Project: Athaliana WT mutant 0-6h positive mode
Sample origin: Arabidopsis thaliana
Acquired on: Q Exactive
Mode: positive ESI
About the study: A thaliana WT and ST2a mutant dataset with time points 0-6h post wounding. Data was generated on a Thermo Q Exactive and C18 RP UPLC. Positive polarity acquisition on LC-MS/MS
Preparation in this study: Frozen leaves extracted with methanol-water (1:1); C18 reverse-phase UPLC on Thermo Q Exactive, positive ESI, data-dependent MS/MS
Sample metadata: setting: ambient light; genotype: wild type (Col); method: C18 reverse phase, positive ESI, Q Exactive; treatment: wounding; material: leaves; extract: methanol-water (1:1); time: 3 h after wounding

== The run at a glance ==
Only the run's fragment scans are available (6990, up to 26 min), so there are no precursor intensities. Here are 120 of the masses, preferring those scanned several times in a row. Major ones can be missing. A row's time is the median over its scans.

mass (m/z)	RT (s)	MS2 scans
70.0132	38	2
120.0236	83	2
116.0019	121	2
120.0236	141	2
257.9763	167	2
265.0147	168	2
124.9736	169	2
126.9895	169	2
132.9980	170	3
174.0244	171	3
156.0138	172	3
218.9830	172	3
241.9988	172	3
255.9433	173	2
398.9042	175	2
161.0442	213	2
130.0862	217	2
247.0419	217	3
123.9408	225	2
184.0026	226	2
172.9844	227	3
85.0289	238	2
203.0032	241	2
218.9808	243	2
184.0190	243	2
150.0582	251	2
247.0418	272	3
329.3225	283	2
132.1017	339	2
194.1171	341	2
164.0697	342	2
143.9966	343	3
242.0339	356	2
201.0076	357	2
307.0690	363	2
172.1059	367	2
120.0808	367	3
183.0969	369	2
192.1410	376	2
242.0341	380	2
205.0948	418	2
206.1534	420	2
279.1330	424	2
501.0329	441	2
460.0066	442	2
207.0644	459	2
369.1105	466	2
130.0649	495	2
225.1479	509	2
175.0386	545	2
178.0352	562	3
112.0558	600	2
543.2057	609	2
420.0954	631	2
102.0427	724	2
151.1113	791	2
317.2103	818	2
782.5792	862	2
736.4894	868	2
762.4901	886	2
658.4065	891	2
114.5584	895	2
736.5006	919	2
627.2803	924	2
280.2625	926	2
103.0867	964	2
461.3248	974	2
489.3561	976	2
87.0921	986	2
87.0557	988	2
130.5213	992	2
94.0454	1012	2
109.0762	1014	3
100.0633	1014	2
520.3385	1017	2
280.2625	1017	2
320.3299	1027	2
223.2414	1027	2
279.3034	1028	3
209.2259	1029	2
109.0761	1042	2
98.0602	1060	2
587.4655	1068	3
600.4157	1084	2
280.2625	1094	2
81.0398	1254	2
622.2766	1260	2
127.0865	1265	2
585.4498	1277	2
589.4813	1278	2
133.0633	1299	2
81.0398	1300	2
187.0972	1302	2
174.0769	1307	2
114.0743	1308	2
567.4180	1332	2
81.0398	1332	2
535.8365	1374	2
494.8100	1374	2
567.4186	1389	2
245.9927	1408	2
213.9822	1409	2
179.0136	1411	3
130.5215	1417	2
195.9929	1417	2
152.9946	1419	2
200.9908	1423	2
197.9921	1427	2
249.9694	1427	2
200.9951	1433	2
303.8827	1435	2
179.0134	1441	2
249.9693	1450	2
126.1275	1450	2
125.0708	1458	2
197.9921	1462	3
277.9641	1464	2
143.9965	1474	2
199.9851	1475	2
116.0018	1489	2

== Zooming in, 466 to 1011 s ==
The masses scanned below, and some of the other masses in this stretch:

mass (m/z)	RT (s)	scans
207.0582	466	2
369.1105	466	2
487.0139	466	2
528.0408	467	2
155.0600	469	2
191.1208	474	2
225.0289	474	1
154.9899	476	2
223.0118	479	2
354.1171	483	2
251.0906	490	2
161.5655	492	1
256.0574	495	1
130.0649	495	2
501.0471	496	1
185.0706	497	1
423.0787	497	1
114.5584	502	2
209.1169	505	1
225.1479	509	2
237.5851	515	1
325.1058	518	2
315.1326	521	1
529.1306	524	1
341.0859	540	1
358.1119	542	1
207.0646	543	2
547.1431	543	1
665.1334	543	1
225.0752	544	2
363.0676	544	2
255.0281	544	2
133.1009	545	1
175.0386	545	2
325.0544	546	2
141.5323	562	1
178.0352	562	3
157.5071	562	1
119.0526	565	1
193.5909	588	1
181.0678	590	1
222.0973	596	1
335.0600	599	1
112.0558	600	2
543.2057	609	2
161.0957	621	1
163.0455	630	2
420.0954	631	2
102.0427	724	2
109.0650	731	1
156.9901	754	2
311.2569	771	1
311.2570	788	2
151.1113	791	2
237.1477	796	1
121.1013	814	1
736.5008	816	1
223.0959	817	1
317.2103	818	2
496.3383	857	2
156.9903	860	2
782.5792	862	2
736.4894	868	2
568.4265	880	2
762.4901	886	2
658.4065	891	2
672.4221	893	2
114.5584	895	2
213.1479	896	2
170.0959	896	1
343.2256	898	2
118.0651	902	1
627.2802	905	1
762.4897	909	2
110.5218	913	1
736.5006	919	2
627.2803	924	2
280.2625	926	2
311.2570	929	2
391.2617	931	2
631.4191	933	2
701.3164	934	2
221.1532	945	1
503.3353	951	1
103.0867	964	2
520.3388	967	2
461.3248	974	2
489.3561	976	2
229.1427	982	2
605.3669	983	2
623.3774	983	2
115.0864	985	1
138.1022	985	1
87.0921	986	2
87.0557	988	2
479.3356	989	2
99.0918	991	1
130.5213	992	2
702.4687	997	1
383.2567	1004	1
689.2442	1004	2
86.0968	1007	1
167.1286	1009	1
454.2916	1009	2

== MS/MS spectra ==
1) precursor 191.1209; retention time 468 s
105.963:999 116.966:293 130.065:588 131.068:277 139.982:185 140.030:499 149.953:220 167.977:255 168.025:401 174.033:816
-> Ion formula probably C8H19N2OS+. Another ion of the same compound would help confirm this. Some main peaks are unassigned, so the spectrum may be mixed.

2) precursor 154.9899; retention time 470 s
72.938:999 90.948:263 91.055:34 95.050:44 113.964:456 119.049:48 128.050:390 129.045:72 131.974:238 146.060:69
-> Likely inorganic or metal-containing ion.

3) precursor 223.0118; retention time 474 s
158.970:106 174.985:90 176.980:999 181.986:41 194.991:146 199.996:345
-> Likely metal adduct ion.

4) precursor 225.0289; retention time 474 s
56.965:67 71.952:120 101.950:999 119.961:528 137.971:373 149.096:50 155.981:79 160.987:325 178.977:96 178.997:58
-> Likely inorganic or metal-containing ion.

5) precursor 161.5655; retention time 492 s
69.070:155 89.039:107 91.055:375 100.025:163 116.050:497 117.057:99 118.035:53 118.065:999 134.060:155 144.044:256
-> Formula: undetermined. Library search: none.

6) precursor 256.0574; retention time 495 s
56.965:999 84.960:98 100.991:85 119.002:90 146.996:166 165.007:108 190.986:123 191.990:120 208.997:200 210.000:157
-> Ion formula C9H15KNO5+; adduct and structure open. Another ion of the same compound would help confirm this. Some main peaks are unassigned, so the spectrum may be mixed.

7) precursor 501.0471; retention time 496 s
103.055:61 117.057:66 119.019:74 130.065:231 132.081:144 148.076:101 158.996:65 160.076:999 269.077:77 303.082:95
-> Reads as calcium adduct ion (CaC17H21N2O11S+).

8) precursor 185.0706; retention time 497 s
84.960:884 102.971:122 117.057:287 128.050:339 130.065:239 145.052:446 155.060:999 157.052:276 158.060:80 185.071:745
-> Mass differences fit CH2O to 155.060. By mass alone: 130.065 C9H8N+, 128.050 C9H6N+. Commonly read as 130.065 (indole methylene), though other structures fit. Formula: undetermined. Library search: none.

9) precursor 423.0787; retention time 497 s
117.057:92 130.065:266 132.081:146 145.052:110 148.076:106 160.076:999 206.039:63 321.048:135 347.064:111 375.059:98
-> Candidate ion formulas, none certain: C14H20N2O11P+, score 0.81. If right, neutral C14H19N2O11P, [M+H]+. If C14H20N2O11P+: fragment formulas: 375.059 C13H16N2O9P+, 347.064 C12H16N2O8P+, 321.048 C10H14N2O8P+, 160.076 C10H10NO+, 148.076 C9H10NO+, 132.081 C9H10N+, 130.065 C9H8N+. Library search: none.

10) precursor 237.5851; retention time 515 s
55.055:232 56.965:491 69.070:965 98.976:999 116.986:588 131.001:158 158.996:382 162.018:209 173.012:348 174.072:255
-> Formula: undetermined. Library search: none.

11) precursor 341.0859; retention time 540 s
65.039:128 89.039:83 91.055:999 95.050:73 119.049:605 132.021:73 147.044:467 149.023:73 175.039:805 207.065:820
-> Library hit: Sinapoyl malate; C15H16O9; [M+H]+; COc1cc(C=CC(=O)OC(CC(=O)O)C(=O)O)cc(OC)c1O. Belongs to Cinnamic acids and derivatives.
Fragment ions:
65.039 C5H5+
89.039 C7H5+
91.055 C7H7+ benzyl/tropylium
119.049 C8H7O+
147.044 C9H7O2+ coumaroyl acylium
149.023 C8H5O3+ (loss of C7H12O6)
175.039 C10H7O3+ (loss of C5H10O6)
207.065 C11H11O4+ (loss of C4H6O5)

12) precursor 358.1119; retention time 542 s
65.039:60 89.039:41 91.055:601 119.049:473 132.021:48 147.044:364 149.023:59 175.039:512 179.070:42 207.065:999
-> Elutes with scan 11, and together they fit one molecule, C15H16O9, as [M+H]+ there and [M+NH4]+ here. [M+NH4]+ of C15H16O9; probably Sinapoyl malate, COc1cc(C=CC(=O)OC(CC(=O)O)C(=O)O)cc(OC)c1O or a near isomer.
Structure candidates, most likely first:
Sinapoyl malate, COc1cc(C=CC(=O)OC(CC(=O)O)C(=O)O)cc(OC)c1O as [M+NH4]+, p=27%
COc1cc(C=CC(=O)OCCOCCO[N+](=O)[O-])cc(OC)c1O as [M+H]+ (in silico), p=4%
something else, p=69%
Fragment ions:
65.039 C5H5+
89.039 C7H5+
91.055 C7H7+
119.049 C8H7O+
147.044 C9H7O2+
149.023 C8H5O3+
175.039 C10H7O3+ (loss of C5H13NO6)
179.070 C10H11O3+ (loss of C5H9NO6)
207.065 C11H11O4+ (loss of C4H9NO5)

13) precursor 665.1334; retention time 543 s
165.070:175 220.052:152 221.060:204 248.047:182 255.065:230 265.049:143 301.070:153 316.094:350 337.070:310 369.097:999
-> Formula: undetermined. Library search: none.

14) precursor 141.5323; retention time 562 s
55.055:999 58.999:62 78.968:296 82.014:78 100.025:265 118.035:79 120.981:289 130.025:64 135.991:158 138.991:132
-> Formula: undetermined. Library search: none.

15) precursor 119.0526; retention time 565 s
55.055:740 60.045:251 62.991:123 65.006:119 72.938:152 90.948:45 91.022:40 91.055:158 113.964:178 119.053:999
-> Ion formula C5H11OS+; adduct and structure open. Possibly formed in the source.
Fragment ions:
55.055 C4H7+ (loss of CH4OS)
62.991 CH3OS+ (loss of C4H8)
65.006 CH5OS+ (loss of C4H6)
91.022 C3H7OS+ (loss of C2H4)
119.053 C5H11OS+ (precursor)

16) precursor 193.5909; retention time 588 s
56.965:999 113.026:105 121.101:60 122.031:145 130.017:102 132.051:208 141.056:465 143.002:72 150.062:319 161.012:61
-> Formula: undetermined. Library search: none.

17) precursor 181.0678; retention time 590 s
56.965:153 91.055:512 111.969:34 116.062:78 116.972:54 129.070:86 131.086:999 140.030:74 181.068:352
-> Candidate ion formulas, none certain: C10H13OS+, score 0.85. If right, neutral C10H12OS, [M+H]+. If C10H13OS+: assigned ions: 131.086 C10H11+, 129.070 C10H9+, 91.055 C7H7+. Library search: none.

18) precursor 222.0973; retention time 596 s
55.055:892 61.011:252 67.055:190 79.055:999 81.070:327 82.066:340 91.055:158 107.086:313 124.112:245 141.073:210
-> Ion formula probably C9H20NOS2+.
Structure candidates for C9H19NOS2 [M+H]+, most likely first:
N-hydroxy-8-methylsulfanyloctanethioamide, CSCCCCCCCC(S)=NO (in silico), p=12%
something else, p=88%
Fragment ions:
55.055 C4H7+ (loss of C5H13NOS2)
61.011 C2H5S+ (loss of C7H15NOS)
67.055 C5H7+
79.055 C6H7+
81.070 C6H9+
82.066 C5H8N+
91.055 C7H7+
107.086 C8H11+
124.112 C8H14N+
141.073 C8H13S+

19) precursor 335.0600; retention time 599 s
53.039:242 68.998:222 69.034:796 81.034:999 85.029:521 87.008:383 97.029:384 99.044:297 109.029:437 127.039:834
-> Ion formula probably C12H15O11+.
Fragment ions:
53.039 C4H5+
68.998 C3HO2+
69.034 C4H5O+
81.034 C5H5O+
85.029 C4H5O2+
87.008 C3H3O3+
97.029 C5H5O2+
99.044 C5H7O2+
109.029 C6H5O2+
127.039 C6H7O3+

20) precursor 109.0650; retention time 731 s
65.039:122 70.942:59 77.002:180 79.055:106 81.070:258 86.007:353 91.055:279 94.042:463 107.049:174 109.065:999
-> Likely formula C7H8O ([M+H]+, ion C7H9O+).
Structure candidates for C7H8O [M+H]+, most likely first:
p-cresol, Cc1ccc(O)cc1, p=6%
O-Cresol, Cc1ccccc1O, p=6%
Cc1cccc(O)c1, p=5%
something else, p=83%
Fragment ions:
65.039 C5H5+ (loss of C2H4O)
79.055 C6H7+ (loss of CH2O)
81.070 C6H9+ (loss of CO)
91.055 C7H7+ (loss of H2O)
94.042 C6H6O+•
109.065 C7H9O+ (precursor)

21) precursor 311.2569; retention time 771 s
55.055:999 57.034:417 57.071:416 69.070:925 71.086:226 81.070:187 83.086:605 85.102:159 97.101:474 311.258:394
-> Ion formula C19H35O3+; adduct and structure open. Class: Glycerolipids.
Fragment ions:
55.055 C4H7+
57.034 C3H5O+
57.071 C4H9+
69.070 C5H9+
71.086 C5H11+
81.070 C6H9+
83.086 C6H11+
85.102 C6H13+
97.101 C7H13+
311.258 C19H35O3+ (precursor)

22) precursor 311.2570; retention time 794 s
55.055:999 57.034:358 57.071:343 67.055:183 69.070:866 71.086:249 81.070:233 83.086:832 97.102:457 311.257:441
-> Ion formula C19H35O3+; adduct and structure open. Class: Glycerolipids.
Fragment ions:
55.055 C4H7+
57.034 C3H5O+
57.071 C4H9+
67.055 C5H7+
69.070 C5H9+
71.086 C5H11+
81.070 C6H9+
83.086 C6H11+
97.102 C7H13+
311.257 C19H35O3+ (precursor)

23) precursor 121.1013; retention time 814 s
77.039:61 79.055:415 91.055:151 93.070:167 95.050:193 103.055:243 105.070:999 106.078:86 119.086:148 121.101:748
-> Ion formula C9H13+; adduct and structure open. Class: Benzene and substituted derivatives.
Fragment ions:
77.039 C6H5+ (loss of C3H8)
79.055 C6H7+ (loss of C3H6)
91.055 C7H7+ (loss of C2H6)
93.070 C7H9+ (loss of C2H4)
105.070 C8H9+ (loss of CH4)
121.101 C9H13+ (precursor)

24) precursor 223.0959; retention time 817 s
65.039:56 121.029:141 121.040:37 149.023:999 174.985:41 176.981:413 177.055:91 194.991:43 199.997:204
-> [M+H]+ of C12H14O4: Diethyl phthalate, CCOC(=O)c1ccccc1C(=O)OCC, or an isomer much like it. Class: Benzene and substituted derivatives.
Structure candidates for C12H14O4 [M+H]+, most likely first:
Diethyl phthalate, CCOC(=O)c1ccccc1C(=O)OCC, p=47%
something else, p=53%
Fragment ions:
65.039 C5H5+ (loss of C7H10O4)
121.029 C7H5O2+ (loss of C5H10O2)
149.023 C8H5O3+ (loss of C4H10O)
177.055 C10H9O3+ (loss of C2H6O)

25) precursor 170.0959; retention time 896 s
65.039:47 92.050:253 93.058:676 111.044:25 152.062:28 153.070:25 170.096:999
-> Putatively Diphenylamine (C12H11N, [M+H]+): c1ccc(Nc2ccccc2)cc1. Belongs to Benzene and substituted derivatives.
Fragment ions:
65.039 C5H5+ (loss of C7H7N)
92.050 C6H6N+ (loss of C6H6)
93.058 C6H7N+•
153.070 C12H9+ (loss of NH3)
170.096 C12H12N+ (precursor)

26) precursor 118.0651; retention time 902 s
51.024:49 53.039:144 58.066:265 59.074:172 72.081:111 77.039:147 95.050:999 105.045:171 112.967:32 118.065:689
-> Ion formula probably C8H8N+.

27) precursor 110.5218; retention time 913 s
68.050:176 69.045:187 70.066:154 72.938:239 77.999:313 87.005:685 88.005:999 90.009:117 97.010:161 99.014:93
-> Formula: undetermined. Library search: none.

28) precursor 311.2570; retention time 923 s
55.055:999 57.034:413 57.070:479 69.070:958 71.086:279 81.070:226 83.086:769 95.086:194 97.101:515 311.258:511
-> A weak lead: MG 16:1, C19H36O4, [M+H-H2O]+.
Fragment ions:
55.055 C4H7+
57.034 C3H5O+
57.070 C4H9+
69.070 C5H9+
71.086 C5H11+
81.070 C6H9+
83.086 C6H11+
95.086 C7H11+
97.101 C7H13+
311.258 C19H35O3+ (precursor)

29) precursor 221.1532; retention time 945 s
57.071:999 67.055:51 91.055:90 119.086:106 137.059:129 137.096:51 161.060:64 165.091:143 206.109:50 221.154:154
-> [M+H]+ of C14H20O2, probably 2,6-Di-tert-butyl-1,4-benzoquinone, CC(C)(C)C1=CC(=O)C=C(C(C)(C)C)C1=O. Class: Prenol lipids.
Structure candidates for C14H20O2 [M+H]+, most likely first:
2,6-Di-tert-butyl-1,4-benzoquinone, CC(C)(C)C1=CC(=O)C=C(C(C)(C)C)C1=O, p=76%
CC(C)(C)C1=CC(=O)C(C(C)(C)C)=CC1=O, p=8%
something else, p=16%
Fragment ions:
57.071 C4H9+ (loss of C10H12O2)
67.055 C5H7+ (loss of C9H14O2)
91.055 C7H7+ (loss of C7H14O2)
119.086 C9H11+ (loss of C5H10O2)
137.059 C8H9O2+ (loss of C6H12)
137.096 C9H13O+ (loss of C5H8O)
165.091 C10H13O2+ (loss of C4H8)
221.154 C14H21O2+ (precursor)

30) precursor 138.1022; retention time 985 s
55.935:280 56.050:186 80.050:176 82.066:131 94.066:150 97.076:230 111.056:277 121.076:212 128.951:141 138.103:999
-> Ion formula C7H12N3+; adduct and structure open.
Fragment ions:
56.050 C3H6N+ (loss of C4H6N2)
80.050 C5H6N+ (loss of C2H6N2)
82.066 C5H8N+ (loss of C2H4N2)
94.066 C6H8N+ (loss of CH4N2)
97.076 C5H9N2+ (loss of C2H3N)
121.076 C7H9N2+ (loss of NH3)
138.103 C7H12N3+ (precursor)

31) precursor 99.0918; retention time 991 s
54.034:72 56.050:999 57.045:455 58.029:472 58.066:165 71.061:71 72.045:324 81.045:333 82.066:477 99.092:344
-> Ion formula C5H11N2+; adduct and structure open.
Fragment ions:
54.034 C3H4N+ (loss of C2H7N)
56.050 C3H6N+ (loss of C2H5N)
57.045 C2H5N2+ (loss of C3H6)
58.066 C3H8N+ (loss of C2H3N)
71.061 C3H7N2+ (loss of C2H4)
82.066 C5H8N+ (loss of NH3)
99.092 C5H11N2+ (precursor)

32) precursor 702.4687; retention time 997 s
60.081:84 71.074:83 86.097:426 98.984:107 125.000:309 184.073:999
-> Ion formula probably C37H69NO9P+.
Fragment ions:
60.081 C3H10N+
86.097 C5H12N+
98.984 H4O4P+
125.000 C2H6O4P+
184.073 C5H15NO4P+

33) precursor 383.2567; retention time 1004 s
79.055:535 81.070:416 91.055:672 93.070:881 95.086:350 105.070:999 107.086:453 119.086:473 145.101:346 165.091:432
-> Likely formula C25H34O3 ([M+H]+, ion C25H35O3+).
Structure candidates for C25H34O3 [M+H]+, most likely first:
5,6-epoxy-3-hydroxy-5,6-dihydro-12'-apo-beta-caroten-12'-al, CC(C=O)=CC=CC=C(C)C=CC=C(C)C=CC12OC1(C)CC(O)CC2(C)C, p=13%
CC(C=O)=CC=CC=C(C)C=CC=C(C)C=C=C1C(C)(C)CC(O)CC1(C)O, p=4%
CC(C=CC=C(C)C=CC1=C(C)C(=O)C(O)CC1(C)C)=CC=CC=C(C)CO (in silico), p=3%
something else, p=80%
Fragment ions:
79.055 C6H7+
81.070 C6H9+
91.055 C7H7+
93.070 C7H9+
95.086 C7H11+
105.070 C8H9+
107.086 C8H11+
119.086 C9H11+
145.101 C11H13+
165.091 C10H13O2+

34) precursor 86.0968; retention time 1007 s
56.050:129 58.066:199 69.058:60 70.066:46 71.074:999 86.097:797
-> Likely formula C5H11N ([M+H]+, ion C5H12N+).
Fragment ions:
56.050 C3H6N+ (loss of C2H6)
58.066 C3H8N+ (loss of C2H4)
70.066 C4H8N+ (loss of CH4)
86.097 C5H12N+ (precursor)

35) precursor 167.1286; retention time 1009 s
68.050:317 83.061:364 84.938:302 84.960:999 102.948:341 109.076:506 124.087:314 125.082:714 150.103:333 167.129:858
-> Likely formula C8H14N4 ([M+H]+, ion C8H15N4+).
Fragment ions:
68.050 C4H6N+ (loss of C4H9N3)
83.061 C4H7N2+ (loss of C4H8N2)
109.076 C6H9N2+ (loss of C2H6N2)
124.087 C6H10N3+ (loss of C2H5N)
125.082 C5H9N4+ (loss of C3H6)
150.103 C8H12N3+ (loss of NH3)
167.129 C8H15N4+ (precursor)

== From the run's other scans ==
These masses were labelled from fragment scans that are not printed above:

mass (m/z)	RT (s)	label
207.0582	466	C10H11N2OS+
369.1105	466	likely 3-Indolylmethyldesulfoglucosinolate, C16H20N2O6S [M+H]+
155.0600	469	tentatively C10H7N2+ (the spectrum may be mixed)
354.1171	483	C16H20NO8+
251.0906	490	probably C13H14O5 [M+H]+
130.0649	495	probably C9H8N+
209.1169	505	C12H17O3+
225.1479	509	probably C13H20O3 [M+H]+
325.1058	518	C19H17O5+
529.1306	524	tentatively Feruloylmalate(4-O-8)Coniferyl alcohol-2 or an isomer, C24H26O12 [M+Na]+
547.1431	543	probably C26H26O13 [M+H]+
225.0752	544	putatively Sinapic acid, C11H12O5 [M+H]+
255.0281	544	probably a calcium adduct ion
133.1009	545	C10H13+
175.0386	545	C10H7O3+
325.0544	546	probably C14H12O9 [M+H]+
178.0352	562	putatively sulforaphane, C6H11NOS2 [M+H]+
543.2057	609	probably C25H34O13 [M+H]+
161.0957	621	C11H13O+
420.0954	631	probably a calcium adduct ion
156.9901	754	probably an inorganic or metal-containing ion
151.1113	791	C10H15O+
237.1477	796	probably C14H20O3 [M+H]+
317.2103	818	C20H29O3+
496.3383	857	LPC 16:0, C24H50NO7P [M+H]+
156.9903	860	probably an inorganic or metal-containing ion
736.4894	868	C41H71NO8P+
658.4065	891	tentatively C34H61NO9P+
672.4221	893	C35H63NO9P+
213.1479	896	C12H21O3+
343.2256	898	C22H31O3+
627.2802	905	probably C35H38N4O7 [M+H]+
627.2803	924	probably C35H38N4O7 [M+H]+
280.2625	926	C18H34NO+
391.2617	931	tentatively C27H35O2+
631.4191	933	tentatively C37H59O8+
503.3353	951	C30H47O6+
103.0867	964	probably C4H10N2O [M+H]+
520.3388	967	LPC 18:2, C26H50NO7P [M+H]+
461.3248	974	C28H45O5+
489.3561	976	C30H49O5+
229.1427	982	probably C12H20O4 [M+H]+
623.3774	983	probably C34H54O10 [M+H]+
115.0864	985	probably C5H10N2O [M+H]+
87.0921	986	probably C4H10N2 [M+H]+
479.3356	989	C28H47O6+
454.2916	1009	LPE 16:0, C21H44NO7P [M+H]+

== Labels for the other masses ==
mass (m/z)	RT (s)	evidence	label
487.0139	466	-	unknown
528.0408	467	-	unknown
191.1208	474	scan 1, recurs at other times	tentatively C8H19N2OS+ (the spectrum may be mixed) (perhaps background, or a peak's tail)
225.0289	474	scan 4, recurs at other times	probably an inorganic or metal-containing ion (perhaps background, or a peak's tail)
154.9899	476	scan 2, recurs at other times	probably an inorganic or metal-containing ion (perhaps background, or a peak's tail)
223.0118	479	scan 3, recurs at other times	probably a metal adduct ion (perhaps background, or a peak's tail)
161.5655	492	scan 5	unknown
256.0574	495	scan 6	probably C9H15KNO5+ (the spectrum may be mixed)
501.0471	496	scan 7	probably a calcium adduct ion
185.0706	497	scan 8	unknown
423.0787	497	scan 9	unknown
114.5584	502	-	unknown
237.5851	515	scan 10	unknown
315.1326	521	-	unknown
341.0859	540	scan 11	putatively Sinapoyl malate, C15H16O9 [M+H]+
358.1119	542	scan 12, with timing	probably [M+NH4]+ of the molecule that gives 341.0859 (putatively Sinapoyl malate)
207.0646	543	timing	probably [M+H-H2O]+ of the molecule that gives 225.0752 (putatively Sinapic acid)
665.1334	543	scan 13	unknown
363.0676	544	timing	probably [M+Na]+ of the molecule that gives 341.0859 (putatively Sinapoyl malate)
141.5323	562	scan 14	unknown
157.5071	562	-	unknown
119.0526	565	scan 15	probably C5H11OS+
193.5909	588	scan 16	unknown
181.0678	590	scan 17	unknown
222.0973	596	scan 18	tentatively C9H20NOS2+
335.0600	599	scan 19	tentatively C12H15O11+
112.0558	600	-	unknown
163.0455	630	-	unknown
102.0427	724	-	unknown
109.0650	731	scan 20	probably C7H8O [M+H]+
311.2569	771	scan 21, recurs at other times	C19H35O3+ (perhaps background, or a peak's tail)
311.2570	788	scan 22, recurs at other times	C19H35O3+ (perhaps background, or a peak's tail)
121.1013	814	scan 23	C9H13+
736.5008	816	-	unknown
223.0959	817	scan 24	Diethyl phthalate or an isomer, C12H14O4 [M+H]+, usually a lab contaminant
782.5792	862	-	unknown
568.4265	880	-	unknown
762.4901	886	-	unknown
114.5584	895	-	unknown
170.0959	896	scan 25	putatively Diphenylamine, C12H11N [M+H]+
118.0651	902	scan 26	tentatively C8H8N+
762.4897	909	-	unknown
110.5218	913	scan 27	unknown
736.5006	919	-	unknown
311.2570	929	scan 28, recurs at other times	tentatively MG 16:1, C19H36O4 [M+H-H2O]+ (perhaps background, or a peak's tail)
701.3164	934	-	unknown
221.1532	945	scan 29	likely 2,6-Di-tert-butyl-1,4-benzoquinone, C14H20O2 [M+H]+, usually a lab contaminant
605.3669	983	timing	probably [M+H-H2O]+ of the molecule that gives 623.3774 (C34H54O10)
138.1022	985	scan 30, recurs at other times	C7H12N3+ (perhaps background, or a peak's tail)
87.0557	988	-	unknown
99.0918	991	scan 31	C5H11N2+
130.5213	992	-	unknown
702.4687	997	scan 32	tentatively C37H69NO9P+
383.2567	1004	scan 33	probably C25H34O3 [M+H]+
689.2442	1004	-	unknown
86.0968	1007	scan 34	probably C5H11N [M+H]+
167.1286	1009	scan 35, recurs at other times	probably C8H14N4 [M+H]+ (perhaps background, or a peak's tail)

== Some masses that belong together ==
- At 540 s, 3 masses probably come from one molecule, putatively Sinapoyl malate (C15H16O9): 341.0859 [M+H]+, 363.0676 [M+Na]+ and 358.1119 [M+NH4]+.
- At 544 s, 2 masses probably come from one molecule, putatively Sinapic acid (C11H12O5): 225.0752 [M+H]+ and 207.0646 [M+H-H2O]+.
- At 983 s, 2 masses probably come from one molecule, C34H54O10: 623.3774 [M+H]+ and 605.3669 [M+H-H2O]+.